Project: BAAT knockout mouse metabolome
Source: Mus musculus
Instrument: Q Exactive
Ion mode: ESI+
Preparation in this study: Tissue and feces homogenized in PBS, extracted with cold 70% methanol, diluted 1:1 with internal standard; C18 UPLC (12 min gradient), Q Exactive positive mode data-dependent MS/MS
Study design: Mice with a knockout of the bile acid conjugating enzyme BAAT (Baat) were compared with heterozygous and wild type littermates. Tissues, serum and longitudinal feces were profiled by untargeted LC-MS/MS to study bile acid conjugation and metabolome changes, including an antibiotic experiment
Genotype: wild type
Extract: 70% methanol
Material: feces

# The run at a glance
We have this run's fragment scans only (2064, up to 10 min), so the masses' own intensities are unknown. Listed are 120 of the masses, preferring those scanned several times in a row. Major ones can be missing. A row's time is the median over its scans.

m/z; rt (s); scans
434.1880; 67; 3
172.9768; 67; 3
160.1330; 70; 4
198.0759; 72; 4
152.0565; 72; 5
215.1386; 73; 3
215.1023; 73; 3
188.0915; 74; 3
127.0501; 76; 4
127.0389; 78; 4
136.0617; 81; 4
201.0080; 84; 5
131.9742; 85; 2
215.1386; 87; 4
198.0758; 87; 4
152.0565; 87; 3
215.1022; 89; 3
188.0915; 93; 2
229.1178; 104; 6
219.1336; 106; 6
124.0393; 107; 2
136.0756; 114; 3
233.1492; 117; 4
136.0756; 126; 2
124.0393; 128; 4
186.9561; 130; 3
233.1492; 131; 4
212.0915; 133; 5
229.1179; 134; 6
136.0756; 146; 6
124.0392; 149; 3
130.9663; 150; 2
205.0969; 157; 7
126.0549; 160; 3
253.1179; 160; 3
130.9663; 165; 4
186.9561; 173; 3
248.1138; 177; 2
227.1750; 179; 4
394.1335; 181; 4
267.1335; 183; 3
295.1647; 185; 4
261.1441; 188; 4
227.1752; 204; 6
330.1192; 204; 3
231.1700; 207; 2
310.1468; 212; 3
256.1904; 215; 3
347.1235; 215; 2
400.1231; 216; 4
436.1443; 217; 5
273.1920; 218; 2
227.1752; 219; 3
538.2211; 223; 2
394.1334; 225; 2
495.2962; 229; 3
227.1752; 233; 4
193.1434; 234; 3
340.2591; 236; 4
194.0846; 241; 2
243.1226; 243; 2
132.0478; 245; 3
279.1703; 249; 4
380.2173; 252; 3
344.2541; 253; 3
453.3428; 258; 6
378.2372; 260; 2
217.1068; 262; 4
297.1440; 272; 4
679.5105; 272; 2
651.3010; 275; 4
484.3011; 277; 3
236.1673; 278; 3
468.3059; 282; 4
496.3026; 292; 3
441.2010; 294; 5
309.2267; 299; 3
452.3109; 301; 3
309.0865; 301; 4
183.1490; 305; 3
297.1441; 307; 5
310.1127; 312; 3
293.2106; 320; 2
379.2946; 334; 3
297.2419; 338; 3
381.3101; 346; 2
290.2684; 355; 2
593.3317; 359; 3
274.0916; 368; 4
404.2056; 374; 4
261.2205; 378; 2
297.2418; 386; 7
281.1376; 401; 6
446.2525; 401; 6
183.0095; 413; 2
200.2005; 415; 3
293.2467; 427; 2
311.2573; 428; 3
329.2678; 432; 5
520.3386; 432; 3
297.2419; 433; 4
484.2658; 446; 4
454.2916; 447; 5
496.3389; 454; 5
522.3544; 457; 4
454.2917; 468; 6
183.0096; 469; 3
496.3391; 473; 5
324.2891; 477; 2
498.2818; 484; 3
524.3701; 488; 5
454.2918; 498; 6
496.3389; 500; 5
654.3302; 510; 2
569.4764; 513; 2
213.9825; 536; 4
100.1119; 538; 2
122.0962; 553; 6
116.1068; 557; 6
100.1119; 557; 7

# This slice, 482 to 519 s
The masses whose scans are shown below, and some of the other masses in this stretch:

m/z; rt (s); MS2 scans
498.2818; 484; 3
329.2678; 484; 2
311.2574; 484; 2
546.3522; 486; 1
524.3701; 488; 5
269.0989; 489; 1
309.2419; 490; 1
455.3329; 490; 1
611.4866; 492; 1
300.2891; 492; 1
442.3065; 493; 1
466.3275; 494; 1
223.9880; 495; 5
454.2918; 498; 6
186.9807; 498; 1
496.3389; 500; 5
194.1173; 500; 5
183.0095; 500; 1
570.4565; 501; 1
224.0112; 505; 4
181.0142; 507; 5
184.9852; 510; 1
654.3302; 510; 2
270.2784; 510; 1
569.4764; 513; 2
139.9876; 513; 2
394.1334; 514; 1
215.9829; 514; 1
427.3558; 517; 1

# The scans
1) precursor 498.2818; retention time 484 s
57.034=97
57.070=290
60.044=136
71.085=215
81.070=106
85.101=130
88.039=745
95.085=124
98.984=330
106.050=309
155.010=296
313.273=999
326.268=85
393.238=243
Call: A weak lead: LPS 16:0, C22H44NO9P, [M+H]+.
Peak formulas, by exact mass: m/z 393.238 C19H38O6P+; m/z 326.268 C19H36NO3+; m/z 313.273 C19H37O3+; m/z 155.010 C3H8O5P+; m/z 106.050 C3H8NO3+; m/z 98.984 H4O4P+; m/z 95.085 C7H11+; m/z 88.039 C3H6NO2+; m/z 85.101 C6H13+; m/z 81.070 C6H9+; m/z 71.085 C5H11+; m/z 60.044 C2H6NO+; m/z 57.070 C4H9+; m/z 57.034 C3H5O+

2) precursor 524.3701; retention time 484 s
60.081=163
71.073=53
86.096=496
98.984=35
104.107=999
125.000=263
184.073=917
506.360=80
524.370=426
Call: Lipid: LPC 18:0 (C26H54NO7P, [M+H]+).
Peak formulas, by exact mass: m/z 524.370 C26H55NO7P+ precursor; m/z 506.360 C26H53NO6P+; m/z 184.073 C5H15NO4P+; m/z 125.000 C2H6O4P+; m/z 104.107 C5H14NO+; m/z 86.096 C5H12N+; m/z 60.081 C3H10N+

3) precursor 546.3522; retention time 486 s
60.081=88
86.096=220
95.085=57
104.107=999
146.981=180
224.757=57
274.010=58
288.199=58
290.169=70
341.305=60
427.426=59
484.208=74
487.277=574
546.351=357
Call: Appears at about the same time as scan 2, and together they fit one molecule, C26H54NO7P, as [M+H]+ there and [M+Na]+ here. That would make the ion C26H54NNaO7P+.
Peak formulas, by exact mass: m/z 546.351 C26H54NNaO7P+ precursor; m/z 341.305 C21H41O3+; m/z 146.981 C2H5NaO4P+; m/z 104.107 C5H14NO+; m/z 95.085 C7H11+; m/z 86.096 C5H12N+; m/z 60.081 C3H10N+

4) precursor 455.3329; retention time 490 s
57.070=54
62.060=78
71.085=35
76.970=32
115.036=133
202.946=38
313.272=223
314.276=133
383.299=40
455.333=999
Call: Ion formula probably C24H48NaO6+. A better scan would help confirm this.
Peak formulas, by exact mass: m/z 455.333 C24H48NaO6+ precursor; m/z 313.272 C19H37O3+; m/z 115.036 C3H8NaO3+; m/z 71.085 C5H11+; m/z 57.070 C4H9+

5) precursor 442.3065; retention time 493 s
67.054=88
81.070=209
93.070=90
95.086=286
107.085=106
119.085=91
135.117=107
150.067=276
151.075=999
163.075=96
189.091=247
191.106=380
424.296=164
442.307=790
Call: Precursor loses H2O to 424.296. Formula candidates: C26H40N3O3+, score 0.63. The first would be C26H39N3O3 as [M+H]+. Under C26H40N3O3+: fragment formulas: 424.296 C26H38N3O2+, 191.106 C12H15O2+, 189.091 C12H13O2+, 163.075 C10H11O2+, 151.075 C9H11O2+, 135.117 C10H15+, 119.085 C9H11+, 107.085 C8H11+, 95.086 C7H11+, 93.070 C7H9+, 81.070 C6H9+, 67.054 C5H7+. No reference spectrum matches.

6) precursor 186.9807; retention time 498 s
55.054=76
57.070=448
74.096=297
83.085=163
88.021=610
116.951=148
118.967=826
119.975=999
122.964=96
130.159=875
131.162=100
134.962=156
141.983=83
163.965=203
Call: Likely inorganic or metal-containing ion.

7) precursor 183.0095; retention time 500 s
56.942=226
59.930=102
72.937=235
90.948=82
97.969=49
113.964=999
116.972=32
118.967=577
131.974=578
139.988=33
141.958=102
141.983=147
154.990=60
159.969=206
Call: Likely inorganic or metal-containing ion.

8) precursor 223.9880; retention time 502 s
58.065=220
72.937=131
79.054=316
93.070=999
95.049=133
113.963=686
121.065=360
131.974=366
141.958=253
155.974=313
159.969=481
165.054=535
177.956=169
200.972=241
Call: Likely inorganic or metal-containing ion.

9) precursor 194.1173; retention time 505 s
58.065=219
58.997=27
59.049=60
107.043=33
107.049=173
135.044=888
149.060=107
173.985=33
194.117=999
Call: [M]+ of C11H16NO2; best candidate, uncertain: (4-carboxyphenyl)methyl-trimethylazanium, C[N+](C)(C)Cc1ccc(C(=O)O)cc1.
Structure candidates for C11H16NO2 [M]+, most likely first: (4-carboxyphenyl)methyl-trimethylazanium, C[N+](C)(C)Cc1ccc(C(=O)O)cc1 (56%); (3-carboxyphenyl)methyl-trimethylazanium, C[N+](C)(C)Cc1cccc(C(=O)O)c1 (6%); something else (38%)
Peak formulas, by exact mass: m/z 194.117 C11H16NO2+ precursor; m/z 149.060 C9H9O2+; m/z 135.044 C8H7O2+; m/z 107.049 C7H7O+; m/z 59.049 C3H7O+; m/z 58.065 C3H8N+

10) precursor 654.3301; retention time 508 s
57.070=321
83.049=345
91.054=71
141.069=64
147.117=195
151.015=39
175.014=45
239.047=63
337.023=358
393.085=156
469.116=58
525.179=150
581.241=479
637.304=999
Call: [M+NH4]+ of C33H50O8P2; best candidate, uncertain: CC(C)(C)c1ccc(OP2(=O)OCC3(CO2)COP(=O)(Oc2ccc(C(C)(C)C)cc2C(C)(C)C)OC3)c(C(C)(C)C)c1.
Structure candidates for C33H50O8P2 [M+NH4]+, most likely first: CC(C)(C)c1ccc(OP2(=O)OCC3(CO2)COP(=O)(Oc2ccc(C(C)(C)C)cc2C(C)(C)C)OC3)c(C(C)(C)C)c1 (51%); something else (49%)
Peak formulas, by exact mass: m/z 637.304 C33H51O8P2+; m/z 581.241 C29H43O8P2+; m/z 525.179 C25H35O8P2+; m/z 469.116 C21H27O8P2+; m/z 393.085 C15H23O8P2+; m/z 337.023 C11H15O8P2+; m/z 239.047 C11H12O4P+; m/z 147.117 C11H15+; m/z 141.069 C11H9+; m/z 91.054 C7H7+; m/z 83.049 C5H7O+; m/z 57.070 C4H9+

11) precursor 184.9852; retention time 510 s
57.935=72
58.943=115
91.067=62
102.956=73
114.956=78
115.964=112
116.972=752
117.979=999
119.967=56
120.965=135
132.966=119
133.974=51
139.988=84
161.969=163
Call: Likely inorganic or metal-containing ion.

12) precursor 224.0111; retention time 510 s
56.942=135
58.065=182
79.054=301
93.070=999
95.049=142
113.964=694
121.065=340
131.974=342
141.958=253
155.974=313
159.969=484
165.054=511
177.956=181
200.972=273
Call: Likely inorganic or metal-containing ion. A better scan would help confirm this.

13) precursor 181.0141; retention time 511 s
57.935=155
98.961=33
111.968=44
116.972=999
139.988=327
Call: Likely inorganic or metal-containing ion.

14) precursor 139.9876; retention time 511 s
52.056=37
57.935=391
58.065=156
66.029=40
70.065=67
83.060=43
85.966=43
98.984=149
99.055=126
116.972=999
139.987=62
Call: Likely inorganic or metal-containing ion. A better scan would help confirm this.

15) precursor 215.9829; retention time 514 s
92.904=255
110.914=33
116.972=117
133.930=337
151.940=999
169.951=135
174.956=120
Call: Likely inorganic or metal-containing ion.

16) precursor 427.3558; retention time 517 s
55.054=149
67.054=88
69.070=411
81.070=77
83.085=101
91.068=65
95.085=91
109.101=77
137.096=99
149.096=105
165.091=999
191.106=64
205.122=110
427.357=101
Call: Likely formula C29H46O2 ([M+H]+, ion C29H47O2+). Class: Prenol lipids.
Structure candidates for C29H46O2 [M+H]+, most likely first: CC(C)=CCCC(C)=CCCC(C)CCCC1(C)CCc2c(C)c(O)c(C)c(C)c2O1 (49%); something else (51%)
Peak formulas, by exact mass: m/z 427.357 C29H47O2+ precursor; m/z 205.122 C13H17O2+; m/z 191.106 C12H15O2+; m/z 165.091 C10H13O2+; m/z 149.096 C10H13O+; m/z 137.096 C9H13O+; m/z 109.101 C8H13+; m/z 95.085 C7H11+; m/z 83.085 C6H11+; m/z 81.070 C6H9+; m/z 69.070 C5H9+; m/z 67.054 C5H7+; m/z 55.054 C4H7+

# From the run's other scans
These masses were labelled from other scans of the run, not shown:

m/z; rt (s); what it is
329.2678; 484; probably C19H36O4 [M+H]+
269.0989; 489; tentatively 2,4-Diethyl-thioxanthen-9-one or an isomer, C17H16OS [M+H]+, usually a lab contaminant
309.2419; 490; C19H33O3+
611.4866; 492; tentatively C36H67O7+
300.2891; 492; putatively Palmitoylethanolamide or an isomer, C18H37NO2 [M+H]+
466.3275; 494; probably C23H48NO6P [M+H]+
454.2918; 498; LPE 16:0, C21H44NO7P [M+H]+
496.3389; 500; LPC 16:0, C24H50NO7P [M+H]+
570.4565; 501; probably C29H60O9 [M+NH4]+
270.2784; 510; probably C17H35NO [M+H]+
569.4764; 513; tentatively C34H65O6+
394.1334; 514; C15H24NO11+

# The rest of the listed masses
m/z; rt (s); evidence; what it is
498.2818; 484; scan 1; tentatively LPS 16:0, C22H44NO9P [M+H]+
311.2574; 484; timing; probably [M+H-H2O]+ of the molecule that gives 329.2678 (C19H36O4)
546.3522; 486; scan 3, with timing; probably [M+Na]+ of the molecule that gives 524.3701 (LPC 18:0)
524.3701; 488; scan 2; LPC 18:0, C26H54NO7P [M+H]+
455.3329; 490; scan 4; tentatively C24H48NaO6+
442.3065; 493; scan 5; unlabelled
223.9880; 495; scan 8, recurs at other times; probably an inorganic or metal-containing ion (perhaps background, or a peak's tail)
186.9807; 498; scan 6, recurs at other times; probably an inorganic or metal-containing ion (perhaps background, or a peak's tail)
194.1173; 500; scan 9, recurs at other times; tentatively (4-carboxyphenyl)methyl-trimethylazanium, C11H16NO2 [M]+, usually a lab contaminant (perhaps background, or a peak's tail)
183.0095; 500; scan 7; probably an inorganic or metal-containing ion
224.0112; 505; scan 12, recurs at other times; probably an inorganic or metal-containing ion (perhaps background, or a peak's tail)
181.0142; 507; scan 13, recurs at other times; probably an inorganic or metal-containing ion (perhaps background, or a peak's tail)
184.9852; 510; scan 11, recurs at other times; probably an inorganic or metal-containing ion (perhaps background, or a peak's tail)
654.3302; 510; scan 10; tentatively CC(C)(C)c1ccc(OP2(=O)OCC3(CO2)COP(=O)(Oc2ccc(C(C)(C)C)cc2C(C)(C)C)OC3)c(C(C)(C)C)c1, C33H50O8P2 [M+NH4]+, usually a lab contaminant
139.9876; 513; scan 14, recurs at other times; probably an inorganic or metal-containing ion (perhaps background, or a peak's tail)
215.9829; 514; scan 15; probably an inorganic or metal-containing ion
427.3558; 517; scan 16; probably C29H46O2 [M+H]+

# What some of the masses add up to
- At 484 s, 2 masses probably come from one molecule, C19H36O4: 329.2678 [M+H]+ and 311.2574 [M+H-H2O]+.
- At 488 s, 2 masses probably come from one molecule, LPC 18:0 (C26H54NO7P): 524.3701 [M+H]+ and 546.3522 [M+Na]+.